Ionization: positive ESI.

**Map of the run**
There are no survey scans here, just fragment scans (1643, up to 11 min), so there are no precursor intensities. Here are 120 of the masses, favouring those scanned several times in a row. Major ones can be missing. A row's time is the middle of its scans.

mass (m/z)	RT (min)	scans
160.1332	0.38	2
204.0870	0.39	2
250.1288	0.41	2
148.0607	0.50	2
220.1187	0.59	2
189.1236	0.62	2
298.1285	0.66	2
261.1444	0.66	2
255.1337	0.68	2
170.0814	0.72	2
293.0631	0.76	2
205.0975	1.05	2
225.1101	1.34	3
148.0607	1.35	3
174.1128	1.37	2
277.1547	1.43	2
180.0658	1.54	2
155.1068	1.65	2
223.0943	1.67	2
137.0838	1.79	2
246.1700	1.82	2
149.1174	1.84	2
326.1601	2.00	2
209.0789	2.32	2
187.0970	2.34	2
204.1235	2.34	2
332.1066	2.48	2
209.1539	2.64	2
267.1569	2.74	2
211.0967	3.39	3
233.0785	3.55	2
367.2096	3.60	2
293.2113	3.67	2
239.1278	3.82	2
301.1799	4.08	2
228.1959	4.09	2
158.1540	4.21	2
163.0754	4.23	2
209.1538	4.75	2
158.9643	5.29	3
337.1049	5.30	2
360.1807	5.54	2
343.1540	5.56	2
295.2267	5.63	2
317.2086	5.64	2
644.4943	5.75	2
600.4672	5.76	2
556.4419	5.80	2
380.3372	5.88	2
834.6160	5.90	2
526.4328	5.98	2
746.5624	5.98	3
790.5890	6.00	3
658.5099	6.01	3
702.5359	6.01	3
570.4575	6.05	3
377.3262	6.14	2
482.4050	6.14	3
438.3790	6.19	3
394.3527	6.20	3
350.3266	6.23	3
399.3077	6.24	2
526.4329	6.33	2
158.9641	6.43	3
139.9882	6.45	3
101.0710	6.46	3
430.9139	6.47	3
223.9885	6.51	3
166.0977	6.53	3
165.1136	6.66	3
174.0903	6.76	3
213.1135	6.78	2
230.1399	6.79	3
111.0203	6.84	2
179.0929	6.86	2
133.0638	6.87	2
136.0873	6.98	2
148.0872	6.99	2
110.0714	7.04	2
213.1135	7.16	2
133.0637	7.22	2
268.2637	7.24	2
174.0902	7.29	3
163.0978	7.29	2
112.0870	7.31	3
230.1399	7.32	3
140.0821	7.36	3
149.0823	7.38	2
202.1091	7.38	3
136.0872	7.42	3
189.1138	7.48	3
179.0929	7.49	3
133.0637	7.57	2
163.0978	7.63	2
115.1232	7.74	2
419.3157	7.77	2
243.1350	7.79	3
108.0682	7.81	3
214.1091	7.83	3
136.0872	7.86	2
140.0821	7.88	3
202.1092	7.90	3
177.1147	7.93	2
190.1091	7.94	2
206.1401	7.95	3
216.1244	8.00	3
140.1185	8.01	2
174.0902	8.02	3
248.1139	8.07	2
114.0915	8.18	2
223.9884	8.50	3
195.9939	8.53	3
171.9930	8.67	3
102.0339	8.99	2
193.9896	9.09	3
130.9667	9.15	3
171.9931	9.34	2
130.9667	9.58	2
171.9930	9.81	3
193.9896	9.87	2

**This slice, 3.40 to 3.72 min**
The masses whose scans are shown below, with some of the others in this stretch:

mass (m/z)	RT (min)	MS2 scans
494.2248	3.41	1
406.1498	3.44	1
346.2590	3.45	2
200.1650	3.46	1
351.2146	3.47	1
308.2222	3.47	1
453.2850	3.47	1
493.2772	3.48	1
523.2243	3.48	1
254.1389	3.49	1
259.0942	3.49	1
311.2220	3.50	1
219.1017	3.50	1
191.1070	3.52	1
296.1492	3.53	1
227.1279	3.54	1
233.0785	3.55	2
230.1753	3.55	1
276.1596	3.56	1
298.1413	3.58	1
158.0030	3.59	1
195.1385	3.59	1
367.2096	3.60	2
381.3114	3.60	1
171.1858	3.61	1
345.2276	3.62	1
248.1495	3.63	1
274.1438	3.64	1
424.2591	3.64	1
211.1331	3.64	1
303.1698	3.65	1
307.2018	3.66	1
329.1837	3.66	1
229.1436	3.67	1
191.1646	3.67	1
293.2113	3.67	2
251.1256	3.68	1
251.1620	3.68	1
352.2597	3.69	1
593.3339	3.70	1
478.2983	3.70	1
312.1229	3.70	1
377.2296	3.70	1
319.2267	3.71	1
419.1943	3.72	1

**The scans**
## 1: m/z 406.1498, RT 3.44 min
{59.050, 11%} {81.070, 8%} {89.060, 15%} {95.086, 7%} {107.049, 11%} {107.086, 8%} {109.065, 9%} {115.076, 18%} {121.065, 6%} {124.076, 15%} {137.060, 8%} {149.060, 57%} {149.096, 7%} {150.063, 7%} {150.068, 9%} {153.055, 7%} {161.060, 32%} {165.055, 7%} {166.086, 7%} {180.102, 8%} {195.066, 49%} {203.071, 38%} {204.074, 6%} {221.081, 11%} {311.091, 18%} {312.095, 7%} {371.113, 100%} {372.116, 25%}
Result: C20H24NO8+; most likely C20H20O8 as [M+NH4]+. No structure assigned. Estimated probability 0.94.
Assigned peaks:
  59.050 C3H7O+
  81.070 C6H9+
  89.060 C4H9O2+
  95.086 C7H11+
  107.049 C7H7O+
  107.086 C8H11+
  109.065 C7H9O+
  115.076 C6H11O2+
  121.065 C8H9O+
  137.060 C8H9O2+
  149.060 C9H9O2+
  149.096 C10H13O+
  153.055 C8H9O3+
  161.060 C10H9O2+
  165.055 C9H9O3+
  166.086 C9H12NO2+
  180.102 C10H14NO2+
  195.066 C10H11O4+
  203.071 C12H11O3+
  221.081 C12H13O4+
  311.091 C18H15O5+
  371.113 C20H19O7+ (loss of H2O + NH3)

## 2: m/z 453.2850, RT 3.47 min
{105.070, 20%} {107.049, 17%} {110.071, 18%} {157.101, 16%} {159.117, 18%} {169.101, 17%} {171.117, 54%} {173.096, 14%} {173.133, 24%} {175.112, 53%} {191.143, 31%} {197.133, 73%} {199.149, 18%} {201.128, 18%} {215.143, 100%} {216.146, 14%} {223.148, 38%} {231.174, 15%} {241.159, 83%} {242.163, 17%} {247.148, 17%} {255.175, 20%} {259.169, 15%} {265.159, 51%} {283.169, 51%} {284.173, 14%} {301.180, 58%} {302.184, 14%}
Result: C25H41O7+; most likely C25H40O7 as [M+H]+. No structure assigned. Estimated probability 0.98.
Assigned peaks:
  105.070 C8H9+
  107.049 C7H7O+
  157.101 C12H13+
  159.117 C12H15+
  169.101 C13H13+
  171.117 C13H15+
  173.096 C12H13O+
  173.133 C13H17+
  175.112 C12H15O+
  191.143 C13H19O+
  197.133 C15H17+
  199.149 C15H19+
  201.128 C14H17O+
  215.143 C15H19O+
  223.148 C17H19+
  231.174 C16H23O+
  241.159 C17H21O+
  247.148 C19H19+
  259.169 C17H23O2+
Chance of each structure for C25H40O7 [M+H]+:
  CCC(C)(C)C(=O)OC1CC(C)C(O)C2=CC(O)C(C)C(CCC3CC(O)CC(=O)O3)C21 0.09
  CCC(C)(C)C(=O)OC1CC(CO)C=C2C=CC(C)C(CCC(O)CC(O)CC(=O)O)C21 0.07
  not listed 0.84

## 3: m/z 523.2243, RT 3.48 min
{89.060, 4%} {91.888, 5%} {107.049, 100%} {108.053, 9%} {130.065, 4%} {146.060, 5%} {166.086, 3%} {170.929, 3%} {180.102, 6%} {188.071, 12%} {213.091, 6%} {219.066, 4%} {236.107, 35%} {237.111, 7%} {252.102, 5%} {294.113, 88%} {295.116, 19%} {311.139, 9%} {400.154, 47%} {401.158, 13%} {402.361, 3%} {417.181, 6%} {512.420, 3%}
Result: Tentative composition C32H31N2O5+. Estimated probability 0.69.
Assigned peaks:
  107.049 C7H7O+
  130.065 C9H8N+
  146.060 C9H8NO+
  180.102 C10H14NO2+
  188.071 C11H10NO2+
  213.091 C14H13O2+
  219.066 C12H11O4+
  236.107 C16H14NO+
  252.102 C16H14NO2+
  294.113 C18H16NO3+
  311.139 C18H19N2O3+
  400.154 C25H22NO4+
  417.181 C25H25N2O4+

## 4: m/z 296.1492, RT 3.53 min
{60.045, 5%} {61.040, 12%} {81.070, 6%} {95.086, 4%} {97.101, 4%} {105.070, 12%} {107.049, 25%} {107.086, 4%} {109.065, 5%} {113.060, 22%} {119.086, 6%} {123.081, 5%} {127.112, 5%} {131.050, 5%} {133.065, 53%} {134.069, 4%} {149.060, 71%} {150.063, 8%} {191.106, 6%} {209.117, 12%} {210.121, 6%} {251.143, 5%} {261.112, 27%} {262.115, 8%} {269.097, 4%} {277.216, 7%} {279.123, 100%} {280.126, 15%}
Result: C15H22NO5+; most likely C15H18O5 as [M+NH4]+. No structure assigned. Estimated probability 0.97.
Assigned peaks:
  81.070 C6H9+
  95.086 C7H11+
  97.101 C7H13+
  105.070 C8H9+
  107.049 C7H7O+
  109.065 C7H9O+
  113.060 C6H9O2+
  119.086 C9H11+
  123.081 C8H11O+
  127.112 C8H15O+
  131.050 C9H7O+
  133.065 C9H9O+
  149.060 C9H9O2+
  191.106 C12H15O2+
  209.117 C12H17O3+ (loss of C3H5NO2)
  261.112 C15H17O4+ (loss of H2O + NH3)
  279.123 C15H19O5+ (loss of NH3)

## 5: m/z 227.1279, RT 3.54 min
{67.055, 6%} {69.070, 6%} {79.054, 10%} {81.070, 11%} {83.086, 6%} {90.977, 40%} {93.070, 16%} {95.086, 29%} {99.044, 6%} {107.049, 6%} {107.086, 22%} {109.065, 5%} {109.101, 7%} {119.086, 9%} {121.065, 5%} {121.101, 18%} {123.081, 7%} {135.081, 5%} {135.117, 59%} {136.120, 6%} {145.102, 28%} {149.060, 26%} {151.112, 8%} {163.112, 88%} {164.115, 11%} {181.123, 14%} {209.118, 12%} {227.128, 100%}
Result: C12H19O4+; most likely C12H18O4 as [M+H]+. No structure assigned. Estimated probability 0.89.
Assigned peaks:
  67.055 C5H7+
  69.070 C5H9+
  79.054 C6H7+
  81.070 C6H9+
  83.086 C6H11+
  93.070 C7H9+
  95.086 C7H11+
  99.044 C5H7O2+
  107.049 C7H7O+
  107.086 C8H11+
  109.065 C7H9O+
  109.101 C8H13+
  119.086 C9H11+
  121.065 C8H9O+
  121.101 C9H13+
  123.081 C8H11O+
  135.081 C9H11O+ (loss of C3H8O3)
  135.117 C10H15+ (loss of C2H4O4)
  145.102 C11H13+
  149.060 C9H9O2+
  151.112 C10H15O+ (loss of C2H4O3)
  163.112 C11H15O+ (loss of CH2O2 + H2O)
  181.123 C11H17O2+ (loss of CH2O2)
  209.118 C12H17O3+ (loss of H2O)
  227.128 C12H19O4+ (precursor)

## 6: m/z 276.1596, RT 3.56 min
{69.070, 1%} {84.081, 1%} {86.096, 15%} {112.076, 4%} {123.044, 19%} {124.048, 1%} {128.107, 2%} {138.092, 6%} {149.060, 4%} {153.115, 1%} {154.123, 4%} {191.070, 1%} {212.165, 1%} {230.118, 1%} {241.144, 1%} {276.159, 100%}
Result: Level 3: related to the [M+H]+ ion of Piperanine, O=C(C=CCCc1ccc2c(c1)OCO2)N1CCCCC1, with -C (-12.0000 Da). Ion C16H22NO3+, neutral C16H21NO3. The link is tentative.
Assigned peaks:
  69.070 C5H9+
  84.081 C5H10N+
  86.096 C5H12N+
  112.076 C6H10NO+
  123.044 C7H7O2+
  128.107 C7H14NO+
  138.092 C8H12NO+
  149.060 C9H9O2+
  154.123 C9H16NO+
  191.070 C11H11O3+ (loss of C5H11N)
  276.159 C16H22NO3+ (precursor)

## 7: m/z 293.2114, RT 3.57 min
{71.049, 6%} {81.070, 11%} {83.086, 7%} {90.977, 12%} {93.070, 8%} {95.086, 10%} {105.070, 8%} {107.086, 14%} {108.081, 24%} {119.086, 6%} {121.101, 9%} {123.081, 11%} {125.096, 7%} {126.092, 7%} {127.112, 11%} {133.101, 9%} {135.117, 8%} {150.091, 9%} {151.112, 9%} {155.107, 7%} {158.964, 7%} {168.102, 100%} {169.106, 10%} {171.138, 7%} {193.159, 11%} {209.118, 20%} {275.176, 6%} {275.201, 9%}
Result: C18H29O3+; most likely C18H28O3 as [M+H]+. No structure assigned. Some main peaks are unassigned, so the spectrum may be mixed.

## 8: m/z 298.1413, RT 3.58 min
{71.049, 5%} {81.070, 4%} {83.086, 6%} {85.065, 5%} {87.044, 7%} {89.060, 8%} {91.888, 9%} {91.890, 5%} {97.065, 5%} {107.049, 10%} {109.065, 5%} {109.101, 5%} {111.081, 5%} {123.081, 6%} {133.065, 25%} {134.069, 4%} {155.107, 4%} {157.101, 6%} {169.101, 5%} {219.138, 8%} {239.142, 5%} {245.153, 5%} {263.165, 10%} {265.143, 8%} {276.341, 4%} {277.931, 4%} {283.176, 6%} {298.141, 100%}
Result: Comes out with scan 6, and the two masses fit one molecule, C16H21NO3, as [M+H]+ there and [M+Na]+ here. So this ion is probably C16H21NNaO3+.
Assigned peaks:
  71.049 C4H7O+
  81.070 C6H9+
  83.086 C6H11+
  85.065 C5H9O+
  87.044 C4H7O2+
  97.065 C6H9O+
  107.049 C7H7O+
  109.065 C7H9O+
  109.101 C8H13+
  111.081 C7H11O+
  123.081 C8H11O+
  133.065 C9H9O+
  155.107 C9H15O2+
  157.101 C12H13+
  169.101 C13H13+
  219.138 C14H19O2+ (loss of C2H2NNaO)
  298.141 C16H21NNaO3+ (precursor)

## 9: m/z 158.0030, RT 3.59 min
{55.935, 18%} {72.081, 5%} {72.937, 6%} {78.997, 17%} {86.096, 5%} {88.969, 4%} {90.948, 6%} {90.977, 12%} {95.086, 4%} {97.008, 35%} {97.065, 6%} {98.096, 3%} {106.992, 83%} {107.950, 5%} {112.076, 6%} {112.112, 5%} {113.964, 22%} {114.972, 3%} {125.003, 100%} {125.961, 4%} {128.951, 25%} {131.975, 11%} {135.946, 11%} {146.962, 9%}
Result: Unassigned.

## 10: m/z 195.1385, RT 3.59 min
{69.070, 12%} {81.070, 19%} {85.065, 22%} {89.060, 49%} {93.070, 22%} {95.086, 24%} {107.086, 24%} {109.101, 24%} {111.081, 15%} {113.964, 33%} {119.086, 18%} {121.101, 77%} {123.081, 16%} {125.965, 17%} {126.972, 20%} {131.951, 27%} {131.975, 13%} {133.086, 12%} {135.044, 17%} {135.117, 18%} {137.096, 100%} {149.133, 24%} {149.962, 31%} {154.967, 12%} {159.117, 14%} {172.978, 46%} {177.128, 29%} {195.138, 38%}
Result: C12H19O2+; most likely C12H18O2 as [M+H]+. No structure assigned. Estimated probability 0.83.
Assigned peaks:
  69.070 C5H9+
  81.070 C6H9+
  85.065 C5H9O+
  93.070 C7H9+
  95.086 C7H11+
  107.086 C8H11+ (loss of C4H8O2)
  109.101 C8H13+ (loss of C4H6O2)
  111.081 C7H11O+ (loss of C5H8O)
  119.086 C9H11+ (loss of C3H8O2)
  121.101 C9H13+ (loss of C3H6O2)
  123.081 C8H11O+ (loss of C4H8O)
  135.117 C10H15+ (loss of C2H4O2)
  137.096 C9H13O+ (loss of C3H6O)
  149.133 C11H17+ (loss of CH2O2)
  159.117 C12H15+ (loss of 2 H2O)
  177.128 C12H17O+ (loss of H2O)
  195.138 C12H19O2+ (precursor)

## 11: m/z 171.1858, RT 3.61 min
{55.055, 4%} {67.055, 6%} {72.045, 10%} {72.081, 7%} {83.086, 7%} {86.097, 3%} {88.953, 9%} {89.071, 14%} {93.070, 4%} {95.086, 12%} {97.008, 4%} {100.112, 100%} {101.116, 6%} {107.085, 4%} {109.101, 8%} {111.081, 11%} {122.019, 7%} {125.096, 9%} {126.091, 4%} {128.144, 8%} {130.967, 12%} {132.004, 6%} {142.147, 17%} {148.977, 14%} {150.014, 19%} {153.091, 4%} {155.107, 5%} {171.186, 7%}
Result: C10H23N2+; most likely C10H22N2 as [M+H]+. No structure assigned. Estimated probability 0.83.
Assigned peaks:
  55.055 C4H7+
  67.055 C5H7+
  72.081 C4H10N+ (loss of C6H13N)
  83.086 C6H11+ (loss of C4H12N2)
  93.070 C7H9+
  100.112 C6H14N+ (loss of C4H9N)
  128.144 C8H18N+ (loss of C2H5N)
  171.186 C10H23N2+ (precursor)

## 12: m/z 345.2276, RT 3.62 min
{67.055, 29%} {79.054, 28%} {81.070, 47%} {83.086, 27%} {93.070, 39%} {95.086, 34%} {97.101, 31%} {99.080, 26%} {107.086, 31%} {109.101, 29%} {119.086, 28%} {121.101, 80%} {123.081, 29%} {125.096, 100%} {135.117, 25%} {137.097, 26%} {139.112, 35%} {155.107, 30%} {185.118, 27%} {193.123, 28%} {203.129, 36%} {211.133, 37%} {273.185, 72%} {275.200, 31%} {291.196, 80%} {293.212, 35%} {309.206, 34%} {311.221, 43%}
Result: Ion formula C18H33O6+; adduct and structure open. Estimated probability 0.99.
Assigned peaks:
  67.055 C5H7+
  79.054 C6H7+
  81.070 C6H9+
  83.086 C6H11+
  93.070 C7H9+
  95.086 C7H11+
  97.101 C7H13+
  99.080 C6H11O+
  107.086 C8H11+
  109.101 C8H13+
  119.086 C9H11+
  121.101 C9H13+
  123.081 C8H11O+
  125.096 C8H13O+
  135.117 C10H15+
  137.097 C9H13O+
  139.112 C9H15O+
  155.107 C9H15O2+
  185.118 C10H17O3+
  203.129 C10H19O4+
  211.133 C12H19O3+
  273.185 C18H25O2+
  291.196 C18H27O3+ (loss of 3 H2O)
  309.206 C18H29O4+ (loss of 2 H2O)

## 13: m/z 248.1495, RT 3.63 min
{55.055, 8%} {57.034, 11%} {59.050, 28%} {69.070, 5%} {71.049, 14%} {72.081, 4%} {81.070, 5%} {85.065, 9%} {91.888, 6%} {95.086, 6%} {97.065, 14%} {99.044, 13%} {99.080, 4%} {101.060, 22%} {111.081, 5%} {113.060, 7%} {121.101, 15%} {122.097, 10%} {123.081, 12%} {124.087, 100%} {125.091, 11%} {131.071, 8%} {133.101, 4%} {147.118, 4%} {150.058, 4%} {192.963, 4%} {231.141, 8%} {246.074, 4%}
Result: C11H22NO5+; most likely C11H18O5 as [M+NH4]+. No structure assigned. This scan alone may not settle the call. Estimated probability 0.84.
Assigned peaks:
  55.055 C4H7+
  57.034 C3H5O+
  59.050 C3H7O+
  69.070 C5H9+
  71.049 C4H7O+
  81.070 C6H9+
  85.065 C5H9O+
  95.086 C7H11+
  97.065 C6H9O+
  99.044 C5H7O2+
  99.080 C6H11O+
  101.060 C5H9O2+
  111.081 C7H11O+
  113.060 C6H9O2+
  121.101 C9H13+
  123.081 C8H11O+
  131.071 C6H11O3+
  133.101 C10H13+

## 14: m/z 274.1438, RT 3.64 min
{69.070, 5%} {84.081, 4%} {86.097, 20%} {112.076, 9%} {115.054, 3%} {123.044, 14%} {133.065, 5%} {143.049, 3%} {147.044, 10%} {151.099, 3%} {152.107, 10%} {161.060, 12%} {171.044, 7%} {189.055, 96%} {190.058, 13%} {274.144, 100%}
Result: [M+H]+ of C16H19NO3; best candidate, uncertain: O=C(C=CC=Cc1ccc(O)c(O)c1)N1CCCCC1. Estimated probability 0.66. Class: Piperidines.
Assigned peaks:
  69.070 C5H9+
  84.081 C5H10N+
  86.097 C5H12N+
  112.076 C6H10NO+
  123.044 C7H7O2+
  133.065 C9H9O+
  147.044 C9H7O2+
  152.107 C9H14NO+
  161.060 C10H9O2+
  171.044 C11H7O2+
  189.055 C11H9O3+ (loss of C5H11N)
  274.144 C16H20NO3+ (precursor)
Chance of each structure for C16H19NO3 [M+H]+:
  O=C(C=CC=Cc1ccc(O)c(O)c1)N1CCCCC1 0.66
  not listed 0.34

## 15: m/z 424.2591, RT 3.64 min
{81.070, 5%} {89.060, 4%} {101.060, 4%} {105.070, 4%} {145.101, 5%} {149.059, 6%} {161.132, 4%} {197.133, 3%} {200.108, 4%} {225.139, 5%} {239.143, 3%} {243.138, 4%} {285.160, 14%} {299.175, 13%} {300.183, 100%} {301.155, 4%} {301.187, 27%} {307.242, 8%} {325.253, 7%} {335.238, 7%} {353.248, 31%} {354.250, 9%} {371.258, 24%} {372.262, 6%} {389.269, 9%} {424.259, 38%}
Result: C25H34N3O3+; most likely C25H33N3O3 as [M+H]+. No structure assigned. This scan alone may not settle the call. Estimated probability 0.71.
Assigned peaks:
  81.070 C6H9+
  145.101 C11H13+
  149.059 C9H9O2+
  200.108 C13H14NO+
  225.139 C15H17N2+
  285.160 C17H21N2O2+
  299.175 C18H23N2O2+
  300.183 C18H24N2O2+•
  307.242 C23H31+
  325.253 C23H33O+ (loss of C2HN3O2)
  335.238 C24H31O+ (loss of CH3N3O2)
  353.248 C24H33O2+ (loss of CHN3O)
  371.258 C22H33N3O2+•
  424.259 C25H34N3O3+ (precursor)

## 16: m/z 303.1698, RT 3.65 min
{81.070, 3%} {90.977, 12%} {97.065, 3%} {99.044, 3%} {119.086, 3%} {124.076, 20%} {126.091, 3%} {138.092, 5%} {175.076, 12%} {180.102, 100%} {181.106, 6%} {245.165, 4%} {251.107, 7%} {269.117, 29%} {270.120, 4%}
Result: Tentative composition C17H23N2O3+. This scan alone may not settle the call. Estimated probability 0.71.
Assigned peaks:
  124.076 C7H10NO+
  138.092 C8H12NO+
  175.076 C11H11O2+
  180.102 C10H14NO2+

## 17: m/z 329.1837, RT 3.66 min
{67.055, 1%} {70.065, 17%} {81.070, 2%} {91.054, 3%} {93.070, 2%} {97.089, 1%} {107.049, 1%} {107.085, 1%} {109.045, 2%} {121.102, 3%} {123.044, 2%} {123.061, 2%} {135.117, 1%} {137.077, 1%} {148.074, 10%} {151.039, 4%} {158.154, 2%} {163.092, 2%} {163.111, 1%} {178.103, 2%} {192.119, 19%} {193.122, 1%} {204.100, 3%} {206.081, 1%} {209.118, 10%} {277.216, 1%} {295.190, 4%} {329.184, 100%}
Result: Tentative composition C17H26N2NaO3+. This scan alone may not settle the call. Estimated probability 0.71.
Assigned peaks:
  67.055 C5H7+
  70.065 C4H8N+
  81.070 C6H9+
  91.054 C7H7+
  93.070 C7H9+
  107.049 C7H7O+
  107.085 C8H11+
  121.102 C9H13+
  123.044 C7H7O2+
  135.117 C10H15+
  148.074 C7H11NNaO+
  151.039 C8H7O3+
  158.154 C9H20NO+
  163.111 C11H15O+
  204.100 C10H15NNaO2+
  206.081 C11H12NO3+
  209.118 C12H17O3+
  329.184 C17H26N2NaO3+ (precursor)

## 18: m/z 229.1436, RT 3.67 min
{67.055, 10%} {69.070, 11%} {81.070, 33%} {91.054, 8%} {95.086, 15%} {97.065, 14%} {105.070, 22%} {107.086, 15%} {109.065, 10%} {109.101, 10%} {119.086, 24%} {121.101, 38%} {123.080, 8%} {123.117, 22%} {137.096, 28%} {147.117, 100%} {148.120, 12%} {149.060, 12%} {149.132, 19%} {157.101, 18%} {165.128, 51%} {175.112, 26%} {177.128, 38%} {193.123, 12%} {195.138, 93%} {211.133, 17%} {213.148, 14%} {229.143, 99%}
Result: Tentatively the lipid FA 12:2;O2 (C12H20O4, [M+H]+). Estimated probability 0.65.
Assigned peaks:
  67.055 C5H7+
  69.070 C5H9+
  81.070 C6H9+
  91.054 C7H7+
  95.086 C7H11+
  97.065 C6H9O+
  105.070 C8H9+
  107.086 C8H11+
  109.065 C7H9O+
  109.101 C8H13+
  119.086 C9H11+
  121.101 C9H13+
  123.080 C8H11O+
  123.117 C9H15+
  137.096 C9H13O+ (loss of C3H8O3)
  147.117 C11H15+
  149.060 C9H9O2+
  149.132 C11H17+ (loss of CH4O4)
  157.101 C12H13+
  165.128 C11H17O+ (loss of CH2O2 + H2O)
  175.112 C12H15O+ (loss of 3 H2O)
  193.123 C12H17O2+ (loss of 2 H2O)
  211.133 C12H19O3+ (loss of H2O)
  229.143 C12H21O4+ (precursor)

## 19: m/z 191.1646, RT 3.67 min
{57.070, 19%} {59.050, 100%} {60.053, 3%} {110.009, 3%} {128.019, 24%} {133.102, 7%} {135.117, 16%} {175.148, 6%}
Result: C10H23O3+; most likely C10H22O3 as [M+H]+. No structure assigned. Estimated probability 0.86. Class: Organooxygen compounds.
Assigned peaks:
  57.070 C4H9+
  59.050 C3H7O+
Chance of each structure for C10H22O3 [M+H]+:
  1-(1-butoxypropan-2-yloxy)propan-2-ol, CCCCOCC(C)OCC(C)O 0.17
  not listed 0.83

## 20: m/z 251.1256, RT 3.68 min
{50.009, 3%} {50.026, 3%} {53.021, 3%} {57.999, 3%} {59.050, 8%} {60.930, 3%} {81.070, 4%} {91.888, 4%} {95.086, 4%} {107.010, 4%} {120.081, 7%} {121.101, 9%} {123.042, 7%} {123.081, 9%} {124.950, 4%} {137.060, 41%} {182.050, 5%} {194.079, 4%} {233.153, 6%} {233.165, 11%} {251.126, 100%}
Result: Elutes with scan 18, and together they fit one molecule, C12H20O4, as [M+H]+ there and [M+Na]+ here. Going by this scan only: Fragments with one fitting formula: 123.081 C8H11O+, 121.101 C9H13+, 120.081 C8H10N+, 95.086 C7H11+, 81.070 C6H9+, 59.050 C3H7O+.

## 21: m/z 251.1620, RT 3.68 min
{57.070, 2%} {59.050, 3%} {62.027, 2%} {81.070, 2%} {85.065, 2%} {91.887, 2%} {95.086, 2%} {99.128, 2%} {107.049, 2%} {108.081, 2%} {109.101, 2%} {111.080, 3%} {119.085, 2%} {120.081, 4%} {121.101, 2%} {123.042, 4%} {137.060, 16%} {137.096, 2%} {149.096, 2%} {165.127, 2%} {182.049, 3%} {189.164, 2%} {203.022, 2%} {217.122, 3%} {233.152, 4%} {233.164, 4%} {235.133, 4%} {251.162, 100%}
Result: Mass differences fit H2O to 233.152. Fragments with one fitting formula: 111.080 C7H11O+, 109.101 C8H13+, 95.086 C7H11+, 85.065 C5H9O+, 81.070 C6H9+, 59.050 C3H7O+, 57.070 C4H9+.

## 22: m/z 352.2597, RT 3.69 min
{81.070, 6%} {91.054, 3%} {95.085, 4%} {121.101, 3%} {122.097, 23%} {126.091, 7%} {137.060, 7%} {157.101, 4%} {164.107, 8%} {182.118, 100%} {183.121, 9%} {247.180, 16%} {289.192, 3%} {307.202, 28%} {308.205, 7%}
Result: Tentative composition C19H34N3O3+. Estimated probability 0.82.
Assigned peaks:
  81.070 C6H9+
  95.085 C7H11+
  122.097 C8H12N+
  126.091 C7H12NO+
  137.060 C8H9O2+
  164.107 C10H14NO+
  182.118 C10H16NO2+
  247.180 C15H23N2O+
  307.202 C17H27N2O3+ (loss of C2H7N)

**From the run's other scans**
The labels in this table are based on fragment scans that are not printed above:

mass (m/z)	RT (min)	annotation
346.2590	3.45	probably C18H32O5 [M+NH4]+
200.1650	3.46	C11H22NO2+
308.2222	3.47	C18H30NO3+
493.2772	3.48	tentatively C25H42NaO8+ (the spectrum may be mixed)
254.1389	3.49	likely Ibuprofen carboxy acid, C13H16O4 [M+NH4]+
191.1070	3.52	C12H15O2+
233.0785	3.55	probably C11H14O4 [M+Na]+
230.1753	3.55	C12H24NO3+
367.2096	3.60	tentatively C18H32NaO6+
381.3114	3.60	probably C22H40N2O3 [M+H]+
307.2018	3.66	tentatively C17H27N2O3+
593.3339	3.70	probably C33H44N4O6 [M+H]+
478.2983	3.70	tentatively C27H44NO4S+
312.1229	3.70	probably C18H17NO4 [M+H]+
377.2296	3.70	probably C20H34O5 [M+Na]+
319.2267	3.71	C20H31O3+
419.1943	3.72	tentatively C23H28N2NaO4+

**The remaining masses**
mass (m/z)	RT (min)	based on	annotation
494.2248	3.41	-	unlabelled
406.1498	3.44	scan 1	probably C20H20O8 [M+NH4]+
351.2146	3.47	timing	probably [M+Na]+ of the molecule that gives 346.2590 (C18H32O5)
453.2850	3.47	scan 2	probably C25H40O7 [M+H]+
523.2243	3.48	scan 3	tentatively C32H31N2O5+
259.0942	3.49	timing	probably [M+Na]+ of the molecule that gives 254.1389 (likely Ibuprofen carboxy acid)
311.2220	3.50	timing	probably [M+H-H2O]+ of the molecule that gives 346.2590 (C18H32O5)
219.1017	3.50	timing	probably [M+H-H2O]+ of the molecule that gives 254.1389 (likely Ibuprofen carboxy acid)
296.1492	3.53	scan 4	probably C15H18O5 [M+NH4]+
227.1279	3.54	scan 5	probably C12H18O4 [M+H]+
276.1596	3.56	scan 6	probably C16H21NO3 [M+H]+
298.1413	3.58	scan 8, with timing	probably [M+Na]+ of the molecule that gives 276.1596 (C16H21NO3)
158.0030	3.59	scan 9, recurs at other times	unlabelled (perhaps background, or a peak's tail)
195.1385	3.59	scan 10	probably C12H18O2 [M+H]+
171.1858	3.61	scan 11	probably C10H22N2 [M+H]+
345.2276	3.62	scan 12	C18H33O6+
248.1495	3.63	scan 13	probably C11H18O5 [M+NH4]+
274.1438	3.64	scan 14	tentatively O=C(C=CC=Cc1ccc(O)c(O)c1)N1CCCCC1, C16H19NO3 [M+H]+
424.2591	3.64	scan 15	probably C25H33N3O3 [M+H]+
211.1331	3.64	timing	probably [M+H-H2O]+ of the molecule that gives 229.1436 (tentatively FA 12:2;O2)
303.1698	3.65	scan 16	tentatively C17H23N2O3+
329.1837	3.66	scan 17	tentatively C17H26N2NaO3+
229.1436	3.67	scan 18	tentatively FA 12:2;O2, C12H20O4 [M+H]+
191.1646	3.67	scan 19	probably C10H22O3 [M+H]+
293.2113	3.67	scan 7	probably C18H28O3 [M+H]+ (the spectrum may be mixed)
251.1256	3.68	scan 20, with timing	probably [M+Na]+ of the molecule that gives 229.1436 (tentatively FA 12:2;O2)
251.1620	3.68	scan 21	unlabelled
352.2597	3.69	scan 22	tentatively C19H34N3O3+

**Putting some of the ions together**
- At 3.45 min, 3 masses probably come from one molecule, C18H32O5: 346.2590 [M+NH4]+, 351.2146 [M+Na]+ and 311.2220 [M+H-H2O]+.
- At 3.49 min, 3 masses probably come from one molecule, likely Ibuprofen carboxy acid (C13H16O4): 254.1389 [M+NH4]+, 259.0942 [M+Na]+ and 219.1017 [M+H-H2O]+.
- At 3.56 min, 2 masses probably come from one molecule, C16H21NO3: 276.1596 [M+H]+ and 298.1413 [M+Na]+.
- At 3.67 min, 3 masses probably come from one molecule, tentatively FA 12:2;O2 (C12H20O4): 229.1436 [M+H]+, 251.1256 [M+Na]+ and 211.1331 [M+H-H2O]+.